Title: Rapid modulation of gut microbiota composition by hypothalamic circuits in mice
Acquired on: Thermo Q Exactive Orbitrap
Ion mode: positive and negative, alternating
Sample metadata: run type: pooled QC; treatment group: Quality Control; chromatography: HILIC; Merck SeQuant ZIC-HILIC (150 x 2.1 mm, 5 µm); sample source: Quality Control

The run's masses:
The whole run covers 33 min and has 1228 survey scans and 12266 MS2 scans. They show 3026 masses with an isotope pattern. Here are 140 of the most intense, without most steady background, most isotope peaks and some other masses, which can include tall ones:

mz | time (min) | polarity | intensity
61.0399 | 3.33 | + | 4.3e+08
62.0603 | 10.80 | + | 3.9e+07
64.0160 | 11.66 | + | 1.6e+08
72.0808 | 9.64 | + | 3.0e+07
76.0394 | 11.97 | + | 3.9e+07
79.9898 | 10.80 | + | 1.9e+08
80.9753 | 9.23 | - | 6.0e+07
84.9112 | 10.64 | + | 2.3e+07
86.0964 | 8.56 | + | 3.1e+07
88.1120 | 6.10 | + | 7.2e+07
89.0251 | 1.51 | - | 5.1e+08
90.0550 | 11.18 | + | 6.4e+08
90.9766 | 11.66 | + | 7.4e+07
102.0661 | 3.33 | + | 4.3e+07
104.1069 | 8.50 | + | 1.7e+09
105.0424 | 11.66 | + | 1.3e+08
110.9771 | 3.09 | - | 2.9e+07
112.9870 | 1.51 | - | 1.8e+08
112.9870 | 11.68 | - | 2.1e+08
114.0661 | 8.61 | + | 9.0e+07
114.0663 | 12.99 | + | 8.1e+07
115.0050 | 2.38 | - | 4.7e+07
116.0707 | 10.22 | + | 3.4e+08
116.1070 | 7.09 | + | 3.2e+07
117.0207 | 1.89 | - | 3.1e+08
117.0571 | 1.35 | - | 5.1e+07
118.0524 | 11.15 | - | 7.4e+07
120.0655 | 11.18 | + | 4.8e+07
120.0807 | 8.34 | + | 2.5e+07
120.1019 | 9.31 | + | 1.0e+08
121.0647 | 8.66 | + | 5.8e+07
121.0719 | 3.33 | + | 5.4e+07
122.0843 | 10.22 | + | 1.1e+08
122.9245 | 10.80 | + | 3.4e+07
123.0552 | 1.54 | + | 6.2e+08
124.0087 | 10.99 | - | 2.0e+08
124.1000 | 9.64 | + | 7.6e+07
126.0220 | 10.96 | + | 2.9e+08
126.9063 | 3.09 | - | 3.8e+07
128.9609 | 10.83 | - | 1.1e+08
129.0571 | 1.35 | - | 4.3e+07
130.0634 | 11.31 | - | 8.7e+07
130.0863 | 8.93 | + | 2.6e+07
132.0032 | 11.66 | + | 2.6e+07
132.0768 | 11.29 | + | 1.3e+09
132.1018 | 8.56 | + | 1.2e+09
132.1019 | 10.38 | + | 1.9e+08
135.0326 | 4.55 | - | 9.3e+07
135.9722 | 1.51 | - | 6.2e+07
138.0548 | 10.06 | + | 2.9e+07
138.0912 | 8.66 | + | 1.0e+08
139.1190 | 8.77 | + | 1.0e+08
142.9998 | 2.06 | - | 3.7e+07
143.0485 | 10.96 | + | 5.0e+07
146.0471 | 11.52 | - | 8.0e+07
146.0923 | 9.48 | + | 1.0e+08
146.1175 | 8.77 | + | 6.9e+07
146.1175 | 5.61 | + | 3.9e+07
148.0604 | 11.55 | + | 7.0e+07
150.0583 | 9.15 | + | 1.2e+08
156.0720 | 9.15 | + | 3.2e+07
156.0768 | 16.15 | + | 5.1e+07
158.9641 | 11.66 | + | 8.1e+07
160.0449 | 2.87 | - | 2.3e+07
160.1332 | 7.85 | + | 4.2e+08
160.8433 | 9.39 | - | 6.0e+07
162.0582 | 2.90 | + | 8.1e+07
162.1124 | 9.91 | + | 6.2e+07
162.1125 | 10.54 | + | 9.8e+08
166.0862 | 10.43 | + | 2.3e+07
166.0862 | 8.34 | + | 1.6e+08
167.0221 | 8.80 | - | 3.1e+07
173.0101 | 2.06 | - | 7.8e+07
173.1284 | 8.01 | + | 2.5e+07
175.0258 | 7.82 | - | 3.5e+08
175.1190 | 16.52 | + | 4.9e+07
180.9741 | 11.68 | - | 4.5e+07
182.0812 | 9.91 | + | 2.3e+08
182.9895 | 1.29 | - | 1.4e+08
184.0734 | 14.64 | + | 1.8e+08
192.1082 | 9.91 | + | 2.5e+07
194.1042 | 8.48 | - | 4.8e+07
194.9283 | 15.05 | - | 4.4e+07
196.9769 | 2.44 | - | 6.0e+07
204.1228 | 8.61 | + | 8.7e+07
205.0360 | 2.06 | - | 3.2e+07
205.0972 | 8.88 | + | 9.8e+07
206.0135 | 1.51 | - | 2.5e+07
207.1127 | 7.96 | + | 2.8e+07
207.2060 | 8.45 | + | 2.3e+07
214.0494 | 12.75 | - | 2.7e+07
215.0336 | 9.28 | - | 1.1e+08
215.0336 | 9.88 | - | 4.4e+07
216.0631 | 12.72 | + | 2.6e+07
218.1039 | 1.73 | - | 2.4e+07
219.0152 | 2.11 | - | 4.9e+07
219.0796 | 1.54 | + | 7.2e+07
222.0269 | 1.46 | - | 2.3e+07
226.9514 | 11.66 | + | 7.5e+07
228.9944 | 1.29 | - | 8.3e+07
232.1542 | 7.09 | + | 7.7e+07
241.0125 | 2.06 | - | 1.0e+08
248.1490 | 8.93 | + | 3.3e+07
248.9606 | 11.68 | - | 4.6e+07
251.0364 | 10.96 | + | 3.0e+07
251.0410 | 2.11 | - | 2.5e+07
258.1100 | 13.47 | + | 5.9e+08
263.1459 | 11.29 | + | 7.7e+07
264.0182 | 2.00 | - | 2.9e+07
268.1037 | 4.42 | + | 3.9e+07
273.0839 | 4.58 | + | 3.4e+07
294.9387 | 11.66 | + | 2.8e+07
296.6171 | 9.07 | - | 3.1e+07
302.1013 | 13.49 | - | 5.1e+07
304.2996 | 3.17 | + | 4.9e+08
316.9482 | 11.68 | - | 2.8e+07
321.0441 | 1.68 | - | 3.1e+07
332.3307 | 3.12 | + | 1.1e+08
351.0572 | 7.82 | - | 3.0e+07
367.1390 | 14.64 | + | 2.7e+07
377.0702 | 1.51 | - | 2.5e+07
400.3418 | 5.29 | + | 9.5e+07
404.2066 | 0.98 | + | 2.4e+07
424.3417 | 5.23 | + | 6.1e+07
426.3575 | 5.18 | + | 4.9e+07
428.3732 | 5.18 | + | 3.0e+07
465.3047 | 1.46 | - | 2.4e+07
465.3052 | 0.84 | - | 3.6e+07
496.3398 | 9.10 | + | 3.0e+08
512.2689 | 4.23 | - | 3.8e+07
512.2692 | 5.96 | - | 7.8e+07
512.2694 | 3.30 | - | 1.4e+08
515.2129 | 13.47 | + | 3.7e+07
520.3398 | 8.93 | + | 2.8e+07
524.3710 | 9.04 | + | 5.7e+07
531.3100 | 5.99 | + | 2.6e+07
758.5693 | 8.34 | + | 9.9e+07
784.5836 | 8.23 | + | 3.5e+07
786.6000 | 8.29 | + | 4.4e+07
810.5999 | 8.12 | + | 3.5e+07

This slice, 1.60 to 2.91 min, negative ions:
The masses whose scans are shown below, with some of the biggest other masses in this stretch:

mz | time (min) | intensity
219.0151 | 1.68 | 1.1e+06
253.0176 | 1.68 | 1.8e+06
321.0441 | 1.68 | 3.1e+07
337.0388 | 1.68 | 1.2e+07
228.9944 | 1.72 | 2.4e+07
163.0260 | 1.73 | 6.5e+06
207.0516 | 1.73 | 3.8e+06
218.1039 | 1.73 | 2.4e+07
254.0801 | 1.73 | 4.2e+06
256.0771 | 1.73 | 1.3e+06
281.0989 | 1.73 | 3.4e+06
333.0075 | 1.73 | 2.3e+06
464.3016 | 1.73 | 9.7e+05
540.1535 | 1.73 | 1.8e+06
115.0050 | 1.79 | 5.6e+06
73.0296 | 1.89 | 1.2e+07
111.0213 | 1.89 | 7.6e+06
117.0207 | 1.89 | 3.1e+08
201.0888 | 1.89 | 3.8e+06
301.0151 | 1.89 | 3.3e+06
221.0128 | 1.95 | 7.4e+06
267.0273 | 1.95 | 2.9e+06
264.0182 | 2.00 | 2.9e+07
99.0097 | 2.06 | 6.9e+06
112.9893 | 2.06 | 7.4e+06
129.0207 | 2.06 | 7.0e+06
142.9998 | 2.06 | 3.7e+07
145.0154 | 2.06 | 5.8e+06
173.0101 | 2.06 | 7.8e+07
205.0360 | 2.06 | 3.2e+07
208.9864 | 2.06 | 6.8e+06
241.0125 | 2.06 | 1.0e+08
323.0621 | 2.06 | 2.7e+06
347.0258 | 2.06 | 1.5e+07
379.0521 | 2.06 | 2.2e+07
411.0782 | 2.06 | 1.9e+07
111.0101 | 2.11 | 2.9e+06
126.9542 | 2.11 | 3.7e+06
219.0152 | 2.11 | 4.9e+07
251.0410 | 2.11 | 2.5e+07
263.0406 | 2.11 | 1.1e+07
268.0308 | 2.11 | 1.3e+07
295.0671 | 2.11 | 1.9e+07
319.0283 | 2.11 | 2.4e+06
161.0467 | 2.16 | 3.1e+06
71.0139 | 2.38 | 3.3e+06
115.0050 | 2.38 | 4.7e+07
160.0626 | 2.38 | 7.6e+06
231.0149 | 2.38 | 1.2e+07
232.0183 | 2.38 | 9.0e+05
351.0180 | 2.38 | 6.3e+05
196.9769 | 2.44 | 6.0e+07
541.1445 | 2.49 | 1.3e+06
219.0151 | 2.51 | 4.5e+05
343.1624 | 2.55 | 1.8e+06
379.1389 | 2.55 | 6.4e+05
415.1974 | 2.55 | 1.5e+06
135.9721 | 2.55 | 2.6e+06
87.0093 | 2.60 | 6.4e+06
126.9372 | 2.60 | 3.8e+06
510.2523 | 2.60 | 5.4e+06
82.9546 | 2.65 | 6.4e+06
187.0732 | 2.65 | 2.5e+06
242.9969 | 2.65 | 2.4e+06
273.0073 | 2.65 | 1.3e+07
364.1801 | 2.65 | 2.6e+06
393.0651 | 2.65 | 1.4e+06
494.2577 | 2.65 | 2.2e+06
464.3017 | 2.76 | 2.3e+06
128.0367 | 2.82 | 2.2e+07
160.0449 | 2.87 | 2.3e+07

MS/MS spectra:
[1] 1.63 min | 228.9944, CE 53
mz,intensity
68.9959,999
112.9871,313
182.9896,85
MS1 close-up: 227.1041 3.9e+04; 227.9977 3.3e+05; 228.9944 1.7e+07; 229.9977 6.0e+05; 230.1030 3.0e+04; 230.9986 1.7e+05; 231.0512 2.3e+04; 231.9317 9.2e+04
Best ion formula, uncertain: C4H3F6O4-.

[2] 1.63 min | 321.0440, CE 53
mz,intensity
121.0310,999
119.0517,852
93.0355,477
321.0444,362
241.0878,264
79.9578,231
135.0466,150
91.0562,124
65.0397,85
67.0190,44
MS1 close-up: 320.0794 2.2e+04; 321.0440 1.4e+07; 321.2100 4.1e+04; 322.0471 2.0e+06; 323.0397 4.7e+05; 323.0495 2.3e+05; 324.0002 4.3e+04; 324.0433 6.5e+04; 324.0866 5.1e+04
The ion is C15H13O6S-.

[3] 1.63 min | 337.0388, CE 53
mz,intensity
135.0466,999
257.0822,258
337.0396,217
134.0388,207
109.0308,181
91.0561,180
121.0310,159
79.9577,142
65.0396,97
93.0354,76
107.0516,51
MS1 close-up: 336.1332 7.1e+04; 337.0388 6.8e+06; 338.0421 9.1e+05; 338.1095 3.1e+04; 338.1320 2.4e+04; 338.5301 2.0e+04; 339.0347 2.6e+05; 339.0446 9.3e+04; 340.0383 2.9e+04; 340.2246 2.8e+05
Likely formula C15H14O7S ([M-H]-, ion C15H13O7S-).

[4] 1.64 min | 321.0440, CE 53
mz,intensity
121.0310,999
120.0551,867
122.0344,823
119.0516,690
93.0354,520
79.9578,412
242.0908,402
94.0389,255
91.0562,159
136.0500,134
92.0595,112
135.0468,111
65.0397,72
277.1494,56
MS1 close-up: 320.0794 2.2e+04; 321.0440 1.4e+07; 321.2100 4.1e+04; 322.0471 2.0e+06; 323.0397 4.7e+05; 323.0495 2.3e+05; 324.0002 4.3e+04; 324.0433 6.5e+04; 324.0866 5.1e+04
Likely formula C15H14O6S ([M-H]-, ion C15H13O6S-).

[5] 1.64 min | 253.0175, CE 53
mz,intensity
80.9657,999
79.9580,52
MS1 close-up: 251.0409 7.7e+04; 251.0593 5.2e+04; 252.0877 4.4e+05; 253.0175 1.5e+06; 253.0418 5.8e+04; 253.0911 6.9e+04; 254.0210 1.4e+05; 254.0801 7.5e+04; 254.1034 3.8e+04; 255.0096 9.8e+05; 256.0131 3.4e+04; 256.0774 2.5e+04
[M-H]- of C11H10O5S; best candidate, uncertain: menadione sulfonic acid, CC1(S(=O)(=O)O)CC(=O)c2ccccc2C1=O.
Structure candidates for C11H10O5S [M-H]-, most likely first: 0.51 menadione sulfonic acid, CC1(S(=O)(=O)O)CC(=O)c2ccccc2C1=O; 0.04 1-hydroxy-3-methyl-4-oxonaphthalene-1-sulfonic acid, CC1=CC(O)(S(=O)(=O)O)c2ccccc2C1=O; 0.45 other

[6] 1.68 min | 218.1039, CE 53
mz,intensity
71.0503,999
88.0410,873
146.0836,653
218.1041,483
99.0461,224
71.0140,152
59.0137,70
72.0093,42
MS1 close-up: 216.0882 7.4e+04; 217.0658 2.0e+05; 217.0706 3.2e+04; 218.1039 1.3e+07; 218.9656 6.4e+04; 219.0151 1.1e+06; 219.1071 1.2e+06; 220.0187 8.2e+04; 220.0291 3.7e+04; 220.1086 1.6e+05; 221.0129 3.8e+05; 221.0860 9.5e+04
Putatively pantothenic acid (C9H17NO5, [M-H]-): C(CNC(=O)C(O)C(C)(C)CO)C(=O)O

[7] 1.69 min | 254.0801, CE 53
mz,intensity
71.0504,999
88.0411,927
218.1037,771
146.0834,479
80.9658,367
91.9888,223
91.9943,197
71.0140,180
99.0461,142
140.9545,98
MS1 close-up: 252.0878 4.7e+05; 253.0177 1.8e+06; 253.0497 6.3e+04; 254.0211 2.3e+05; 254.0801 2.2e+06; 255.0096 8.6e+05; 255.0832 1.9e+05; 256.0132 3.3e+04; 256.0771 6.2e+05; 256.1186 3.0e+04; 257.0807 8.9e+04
Elutes with scan 6, and together they fit one molecule, C9H17NO5, as [M-H]- there and [M+Cl]- here. [M+Cl]- of C9H17NO5, probably pantothenic acid, CC(C)(CO)C(O)C(=O)NCCC(=O)O.
Structure candidates for C9H17NO5 [M+Cl]-, most likely first: 0.86 pantothenic acid, CC(C)(CO)C(O)C(=O)NCCC(=O)O; 0.14 other

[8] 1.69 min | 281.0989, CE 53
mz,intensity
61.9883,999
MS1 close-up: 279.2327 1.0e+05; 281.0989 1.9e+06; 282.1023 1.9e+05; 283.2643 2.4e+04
Comes out with scan 6, and together they fit one molecule, C9H17NO5, as [M-H]- there and [M+NO3]- here. So this ion is probably C9H17N2O8-.

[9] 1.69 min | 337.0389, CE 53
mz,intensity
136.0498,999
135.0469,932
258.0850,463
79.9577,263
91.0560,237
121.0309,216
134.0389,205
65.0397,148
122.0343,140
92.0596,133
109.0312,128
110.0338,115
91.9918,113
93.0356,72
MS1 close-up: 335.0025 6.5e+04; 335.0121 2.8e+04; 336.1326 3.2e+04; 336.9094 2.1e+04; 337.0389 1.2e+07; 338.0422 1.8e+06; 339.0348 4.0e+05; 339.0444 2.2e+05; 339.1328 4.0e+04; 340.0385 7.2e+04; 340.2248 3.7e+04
The ion is C15H13O7S-. A better scan would help confirm this. Much of the strong signal is not assigned to this ion.

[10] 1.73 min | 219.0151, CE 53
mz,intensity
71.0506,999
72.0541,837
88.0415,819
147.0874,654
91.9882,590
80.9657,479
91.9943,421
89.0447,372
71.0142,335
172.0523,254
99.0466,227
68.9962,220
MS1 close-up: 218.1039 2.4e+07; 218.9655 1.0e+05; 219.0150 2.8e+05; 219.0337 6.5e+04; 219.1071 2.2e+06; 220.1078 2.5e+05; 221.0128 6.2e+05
Best ion formula, uncertain: C7H7O8-. This ion alone may not settle the call. Much of the strong signal is not assigned to this ion. The spectrum may be mixed.

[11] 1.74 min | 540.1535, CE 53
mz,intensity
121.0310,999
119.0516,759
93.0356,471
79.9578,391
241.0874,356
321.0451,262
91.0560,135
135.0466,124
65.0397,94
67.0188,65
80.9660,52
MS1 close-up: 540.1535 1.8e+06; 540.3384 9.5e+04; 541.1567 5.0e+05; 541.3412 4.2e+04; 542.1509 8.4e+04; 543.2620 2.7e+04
Low-mass fragments fit 67.0188 C4H3O-, 65.0397 C5H5-.

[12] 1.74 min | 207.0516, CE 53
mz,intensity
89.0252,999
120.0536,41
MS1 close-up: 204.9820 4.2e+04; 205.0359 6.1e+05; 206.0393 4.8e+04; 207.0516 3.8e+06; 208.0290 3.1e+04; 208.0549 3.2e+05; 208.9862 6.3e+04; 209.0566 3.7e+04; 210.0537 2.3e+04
Best ion formula, uncertain: C7H11O7-. A better scan would help confirm this.

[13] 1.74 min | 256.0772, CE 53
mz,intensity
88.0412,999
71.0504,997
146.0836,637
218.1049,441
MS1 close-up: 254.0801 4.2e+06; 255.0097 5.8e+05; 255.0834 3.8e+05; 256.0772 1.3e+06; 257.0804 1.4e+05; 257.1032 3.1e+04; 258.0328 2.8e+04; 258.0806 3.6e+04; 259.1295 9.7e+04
[M+Cl]- of C9H17NO5, probably pantothenic acid, CC(C)(CO)C(O)C(=O)NCCC(=O)O. Likely class: Organooxygen compounds. The selected precursor is its M+2 isotope peak.

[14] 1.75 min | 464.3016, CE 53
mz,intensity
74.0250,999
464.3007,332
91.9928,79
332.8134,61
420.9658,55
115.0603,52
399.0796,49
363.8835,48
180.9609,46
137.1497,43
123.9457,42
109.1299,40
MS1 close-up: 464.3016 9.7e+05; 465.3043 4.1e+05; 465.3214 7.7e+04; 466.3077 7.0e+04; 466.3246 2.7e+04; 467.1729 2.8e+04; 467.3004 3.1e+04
Likely formula C26H43NO6 ([M-H]-, ion C26H42NO6-).
Structure candidates for C26H43NO6 [M-H]-, most likely first: 0.17 CC(CCC(=O)NCC(=O)O)C1CCC2C3CC(O)C4CC(O)CCC4(C)C3CC(O)C12C; 0.07 glycohyocholic acid, CC(CCC(=O)NCC(=O)O)C1CCC2C3C(O)C(O)C4CC(O)CCC4(C)C3CCC12C; 0.05 CC(CCC(=O)NCC(=O)O)C1CCC2C3(O)CCC4CC(O)CCC4(C)C3CC(O)C12C; 0.04 glycocholic acid, CC(CCC(=O)NCC(=O)O)C1CCC2C3C(O)CC4CC(O)CCC4(C)C3CC(O)C12C; 0.67 other

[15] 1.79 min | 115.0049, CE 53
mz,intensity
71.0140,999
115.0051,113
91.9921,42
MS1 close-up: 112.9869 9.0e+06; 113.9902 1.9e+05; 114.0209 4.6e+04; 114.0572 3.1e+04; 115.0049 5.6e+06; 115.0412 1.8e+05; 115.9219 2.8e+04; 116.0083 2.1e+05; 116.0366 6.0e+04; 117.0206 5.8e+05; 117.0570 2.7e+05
Losses from the precursor: CO2 to 71.0140. Low-mass fragments fit 71.0140 C3H3O2-.

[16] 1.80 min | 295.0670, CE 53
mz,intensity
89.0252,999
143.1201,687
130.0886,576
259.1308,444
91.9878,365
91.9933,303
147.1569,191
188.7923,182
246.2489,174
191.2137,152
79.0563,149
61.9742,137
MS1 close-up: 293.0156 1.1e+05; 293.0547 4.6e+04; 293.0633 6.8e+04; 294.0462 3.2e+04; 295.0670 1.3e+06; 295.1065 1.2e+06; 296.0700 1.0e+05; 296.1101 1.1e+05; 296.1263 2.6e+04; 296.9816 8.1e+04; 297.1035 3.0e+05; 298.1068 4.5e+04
Best ion formula, uncertain: C10H15O10-. Much of the strong signal is not assigned to this ion.

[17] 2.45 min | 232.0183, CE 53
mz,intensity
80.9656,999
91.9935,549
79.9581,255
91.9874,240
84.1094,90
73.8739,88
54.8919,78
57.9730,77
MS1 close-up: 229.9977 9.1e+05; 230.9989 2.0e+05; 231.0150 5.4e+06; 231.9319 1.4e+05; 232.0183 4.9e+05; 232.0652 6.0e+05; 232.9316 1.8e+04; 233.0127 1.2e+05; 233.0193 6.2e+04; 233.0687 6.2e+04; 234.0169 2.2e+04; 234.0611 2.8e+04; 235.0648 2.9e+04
Likely inorganic or metal-containing ion. The spectrum may be mixed.

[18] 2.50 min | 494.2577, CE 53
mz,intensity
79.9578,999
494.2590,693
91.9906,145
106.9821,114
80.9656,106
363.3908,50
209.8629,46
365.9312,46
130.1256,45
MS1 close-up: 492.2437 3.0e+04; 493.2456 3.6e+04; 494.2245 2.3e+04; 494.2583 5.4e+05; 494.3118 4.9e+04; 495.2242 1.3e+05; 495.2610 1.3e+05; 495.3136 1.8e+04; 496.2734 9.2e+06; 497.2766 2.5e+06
Likely formula C26H41NO6S ([M-H]-, ion C26H40NO6S-).
Structure candidates for C26H41NO6S [M-H]-, most likely first: 0.06 CC(=CCC(=O)NCCS(=O)(=O)O)C1CCC2C3C(O)CC4CC(=O)CCC4(C)C3CCC12C; 0.04 CC(CCC(=O)NCCS(=O)(=O)O)C1CCC2C3C=CC4CC(=O)CCC4(C)C3CC(O)C12C (in silico); 0.90 other

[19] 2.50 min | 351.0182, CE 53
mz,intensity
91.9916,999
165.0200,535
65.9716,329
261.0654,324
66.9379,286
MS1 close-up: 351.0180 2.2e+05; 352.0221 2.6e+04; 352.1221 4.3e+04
The ion is C15H11O8S-. A better scan would help confirm this.

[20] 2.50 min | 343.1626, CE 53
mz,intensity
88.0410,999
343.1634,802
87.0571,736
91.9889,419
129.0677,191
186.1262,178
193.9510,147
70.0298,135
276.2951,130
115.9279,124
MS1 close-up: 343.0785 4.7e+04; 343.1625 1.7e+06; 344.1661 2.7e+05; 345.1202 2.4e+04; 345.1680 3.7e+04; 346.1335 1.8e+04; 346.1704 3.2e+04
[M-H]- of C14H24N4O6; a weak lead is CC(=O)NC(C)C(=O)NC(C)C(=O)NC(C)C(=O)NC(C)C(=O)O or something close to it.

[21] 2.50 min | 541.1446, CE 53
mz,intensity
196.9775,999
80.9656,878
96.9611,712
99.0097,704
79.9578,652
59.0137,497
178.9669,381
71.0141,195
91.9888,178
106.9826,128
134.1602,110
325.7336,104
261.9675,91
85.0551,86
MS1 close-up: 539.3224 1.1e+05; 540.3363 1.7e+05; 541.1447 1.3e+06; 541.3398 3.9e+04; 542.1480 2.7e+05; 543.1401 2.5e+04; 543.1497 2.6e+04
Low-mass fragments fit 71.0141 C3H3O2-, 59.0137 C2H3O2-.

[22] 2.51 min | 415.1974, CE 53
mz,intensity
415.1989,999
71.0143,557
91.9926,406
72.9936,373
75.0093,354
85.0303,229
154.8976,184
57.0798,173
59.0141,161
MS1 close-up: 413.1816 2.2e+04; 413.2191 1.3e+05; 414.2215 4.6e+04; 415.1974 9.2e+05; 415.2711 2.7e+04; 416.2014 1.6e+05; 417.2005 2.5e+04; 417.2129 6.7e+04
Likely formula C20H32O9 ([M-H]-, ion C20H31O9-).

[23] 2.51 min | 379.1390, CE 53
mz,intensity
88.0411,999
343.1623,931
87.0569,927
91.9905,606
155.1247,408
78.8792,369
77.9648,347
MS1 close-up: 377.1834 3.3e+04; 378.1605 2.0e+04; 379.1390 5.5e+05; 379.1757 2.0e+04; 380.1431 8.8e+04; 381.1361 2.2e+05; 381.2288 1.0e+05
Comes out with scan 20, and the two masses fit one molecule, C14H24N4O6, as [M-H]- there and [M+Cl]- here. [M+Cl]- of C14H24N4O6; a weak lead is CC(=O)NC(C)C(=O)NC(C)C(=O)NC(C)C(=O)NC(C)C(=O)O or something close to it. This ion alone may not settle the call.

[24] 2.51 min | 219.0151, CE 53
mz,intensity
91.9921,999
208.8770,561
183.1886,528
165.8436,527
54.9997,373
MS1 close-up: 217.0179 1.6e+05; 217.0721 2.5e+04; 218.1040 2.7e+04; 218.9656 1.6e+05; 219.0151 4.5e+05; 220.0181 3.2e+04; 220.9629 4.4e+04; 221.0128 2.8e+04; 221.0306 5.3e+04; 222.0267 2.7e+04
Best ion formula, uncertain: C8H9O5S-. The selected precursor is its M+2 isotope peak.

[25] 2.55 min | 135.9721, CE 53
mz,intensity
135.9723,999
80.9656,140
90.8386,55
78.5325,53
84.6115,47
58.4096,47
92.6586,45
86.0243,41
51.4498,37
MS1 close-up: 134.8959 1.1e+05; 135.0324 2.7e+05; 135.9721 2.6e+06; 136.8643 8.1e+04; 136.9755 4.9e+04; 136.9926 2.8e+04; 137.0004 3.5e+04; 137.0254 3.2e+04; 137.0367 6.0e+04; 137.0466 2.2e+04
Likely inorganic or metal-containing ion. A better scan would help confirm this.

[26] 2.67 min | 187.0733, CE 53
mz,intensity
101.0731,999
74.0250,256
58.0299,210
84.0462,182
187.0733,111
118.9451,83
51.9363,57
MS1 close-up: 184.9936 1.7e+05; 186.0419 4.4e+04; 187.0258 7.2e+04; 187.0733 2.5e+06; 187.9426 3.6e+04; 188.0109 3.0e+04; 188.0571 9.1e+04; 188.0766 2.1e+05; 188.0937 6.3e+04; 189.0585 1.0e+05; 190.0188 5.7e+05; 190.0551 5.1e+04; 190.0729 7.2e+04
Losses from the precursor: C3H2O3 to 101.0731, C5H7NO3 to 58.0299. Low-mass fragments fit 74.0250 C2H4NO2-, 58.0299 C2H4NO-. Commonly read as 74.0250 (glycinate), though other structures fit.

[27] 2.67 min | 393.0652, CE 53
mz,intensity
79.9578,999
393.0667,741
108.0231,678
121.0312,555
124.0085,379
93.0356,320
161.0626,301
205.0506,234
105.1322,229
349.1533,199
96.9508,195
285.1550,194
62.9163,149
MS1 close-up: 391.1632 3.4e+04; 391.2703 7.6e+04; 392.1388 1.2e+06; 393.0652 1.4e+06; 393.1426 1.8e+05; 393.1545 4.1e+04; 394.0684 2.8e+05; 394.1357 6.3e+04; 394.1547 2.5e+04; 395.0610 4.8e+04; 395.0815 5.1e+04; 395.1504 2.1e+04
Likely formula C18H18O8S ([M-H]-, ion C18H17O8S-).

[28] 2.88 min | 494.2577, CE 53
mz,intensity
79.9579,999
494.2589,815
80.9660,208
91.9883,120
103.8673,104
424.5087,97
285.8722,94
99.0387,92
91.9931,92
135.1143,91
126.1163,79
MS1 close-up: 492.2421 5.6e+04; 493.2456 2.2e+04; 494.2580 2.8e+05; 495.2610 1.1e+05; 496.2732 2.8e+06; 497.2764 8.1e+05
Best ion formula, uncertain: C26H40NO6S-. This ion alone may not settle the call.

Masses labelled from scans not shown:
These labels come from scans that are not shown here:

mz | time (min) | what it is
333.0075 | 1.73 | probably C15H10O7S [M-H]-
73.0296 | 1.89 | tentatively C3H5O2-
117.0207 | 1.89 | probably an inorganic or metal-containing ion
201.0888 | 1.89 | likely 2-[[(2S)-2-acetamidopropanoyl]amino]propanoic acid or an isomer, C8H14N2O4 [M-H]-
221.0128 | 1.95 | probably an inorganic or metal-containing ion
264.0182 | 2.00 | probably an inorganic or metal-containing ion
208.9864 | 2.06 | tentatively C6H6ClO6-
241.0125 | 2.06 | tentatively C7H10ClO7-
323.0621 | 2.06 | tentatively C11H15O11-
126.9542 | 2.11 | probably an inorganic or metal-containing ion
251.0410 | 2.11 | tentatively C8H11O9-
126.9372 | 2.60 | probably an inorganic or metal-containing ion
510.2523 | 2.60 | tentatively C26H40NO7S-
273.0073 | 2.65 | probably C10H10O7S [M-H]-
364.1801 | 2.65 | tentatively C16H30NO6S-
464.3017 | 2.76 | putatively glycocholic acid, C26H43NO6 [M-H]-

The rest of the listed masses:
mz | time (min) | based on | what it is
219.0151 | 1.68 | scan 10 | tentatively C7H7O8- (the spectrum may be mixed)
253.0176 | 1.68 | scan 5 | tentatively menadione sulfonic acid, C11H10O5S [M-H]-
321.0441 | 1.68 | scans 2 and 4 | probably C15H14O6S [M-H]-
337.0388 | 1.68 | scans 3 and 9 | probably C15H14O7S [M-H]-
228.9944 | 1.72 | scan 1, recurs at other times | tentatively C4H3F6O4- (perhaps background, or a peak's tail)
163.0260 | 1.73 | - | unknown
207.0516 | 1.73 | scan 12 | tentatively C7H11O7-
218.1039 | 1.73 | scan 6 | putatively pantothenic acid, C9H17NO5 [M-H]-
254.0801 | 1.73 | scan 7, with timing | probably [M+Cl]- of the molecule that gives 218.1039 (putatively pantothenic acid)
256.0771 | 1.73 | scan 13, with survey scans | probably an isotope peak of 254.0801
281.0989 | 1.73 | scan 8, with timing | probably [M+NO3]- of the molecule that gives 218.1039 (putatively pantothenic acid)
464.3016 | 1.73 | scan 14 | probably C26H43NO6 [M-H]-
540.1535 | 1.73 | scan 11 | unknown
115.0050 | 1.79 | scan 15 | unknown
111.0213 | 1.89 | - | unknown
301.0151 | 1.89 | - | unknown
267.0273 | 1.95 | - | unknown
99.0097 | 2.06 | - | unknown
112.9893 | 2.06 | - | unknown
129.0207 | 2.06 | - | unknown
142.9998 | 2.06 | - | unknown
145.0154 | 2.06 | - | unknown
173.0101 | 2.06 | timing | probably [M-H]- of the molecule that gives 208.9864 (tentatively C6H6O6)
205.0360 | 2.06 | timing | probably [M-H]- of the molecule that gives 241.0125 (tentatively C7H10O7)
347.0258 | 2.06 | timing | probably [2M-H]- of the molecule that gives 208.9864 (tentatively C6H6O6)
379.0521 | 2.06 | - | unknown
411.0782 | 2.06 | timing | probably [2M-H]- of the molecule that gives 241.0125 (tentatively C7H10O7)
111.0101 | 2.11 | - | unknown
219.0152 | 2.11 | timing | probably [M+HCOO]- of the molecule that gives 208.9864 (tentatively C6H6O6)
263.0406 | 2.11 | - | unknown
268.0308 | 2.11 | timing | probably [M+NO3]- of the molecule that gives 251.0410 (tentatively C7H10O7)
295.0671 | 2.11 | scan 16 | tentatively C10H15O10- (the spectrum may be mixed)
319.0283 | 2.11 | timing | probably [M+HCOO+HCOONa]- of the molecule that gives 251.0410 (tentatively C7H10O7)
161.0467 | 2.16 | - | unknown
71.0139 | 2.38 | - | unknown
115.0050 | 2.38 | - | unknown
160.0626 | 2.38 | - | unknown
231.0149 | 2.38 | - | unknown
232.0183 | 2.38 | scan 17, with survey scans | probably an isotope peak of 231.0149
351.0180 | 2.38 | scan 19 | probably C15H11O8S-
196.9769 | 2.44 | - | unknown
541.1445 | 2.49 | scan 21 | unknown
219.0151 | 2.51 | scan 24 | perhaps an isotope peak of C8H9O5S-
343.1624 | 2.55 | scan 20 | tentatively CC(=O)NC(C)C(=O)NC(C)C(=O)NC(C)C(=O)NC(C)C(=O)O or an isomer, C14H24N4O6 [M-H]-
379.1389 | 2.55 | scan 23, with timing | probably [M+Cl]- of the molecule that gives 343.1624 (C14H24N4O6)
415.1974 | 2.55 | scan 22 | probably C20H32O9 [M-H]-
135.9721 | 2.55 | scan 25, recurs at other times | probably an inorganic or metal-containing ion (perhaps background, or a peak's tail)
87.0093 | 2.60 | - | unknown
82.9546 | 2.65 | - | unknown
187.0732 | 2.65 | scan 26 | unknown
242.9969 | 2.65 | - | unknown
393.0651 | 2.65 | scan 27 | probably C18H18O8S [M-H]-
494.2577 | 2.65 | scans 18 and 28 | probably C26H41NO6S [M-H]-
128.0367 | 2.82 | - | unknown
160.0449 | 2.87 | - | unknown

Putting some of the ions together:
- At 1.73 min, 3 masses probably come from one molecule, putatively pantothenic acid (C9H17NO5): 218.1039 [M-H]-, 254.0801 [M+Cl]- and 281.0989 [M+NO3]-.
- At 2.06 min, 3 masses probably come from one molecule, C7H10O7: 241.0125 [M+Cl]-, 205.0360 [M-H]- and 411.0782 [2M-H]-.
- At 2.06 min, 4 masses probably come from one molecule, C6H6O6: 208.9864 [M+Cl]-, 173.0101 [M-H]-, 219.0152 [M+HCOO]- and 347.0258 [2M-H]-.
- At 2.11 min, 3 masses probably come from one molecule, C7H10O7: 251.0410 [M+HCOO]-, 268.0308 [M+NO3]- and 319.0283 [M+HCOO+HCOONa]-.
- At 2.55 min, 2 masses probably come from one molecule, tentatively CC(=O)NC(C)C(=O)NC(C)C(=O)NC(C)C(=O)NC(C)C(=O)O or an isomer (C14H24N4O6): 343.1624 [M-H]- and 379.1389 [M+Cl]-.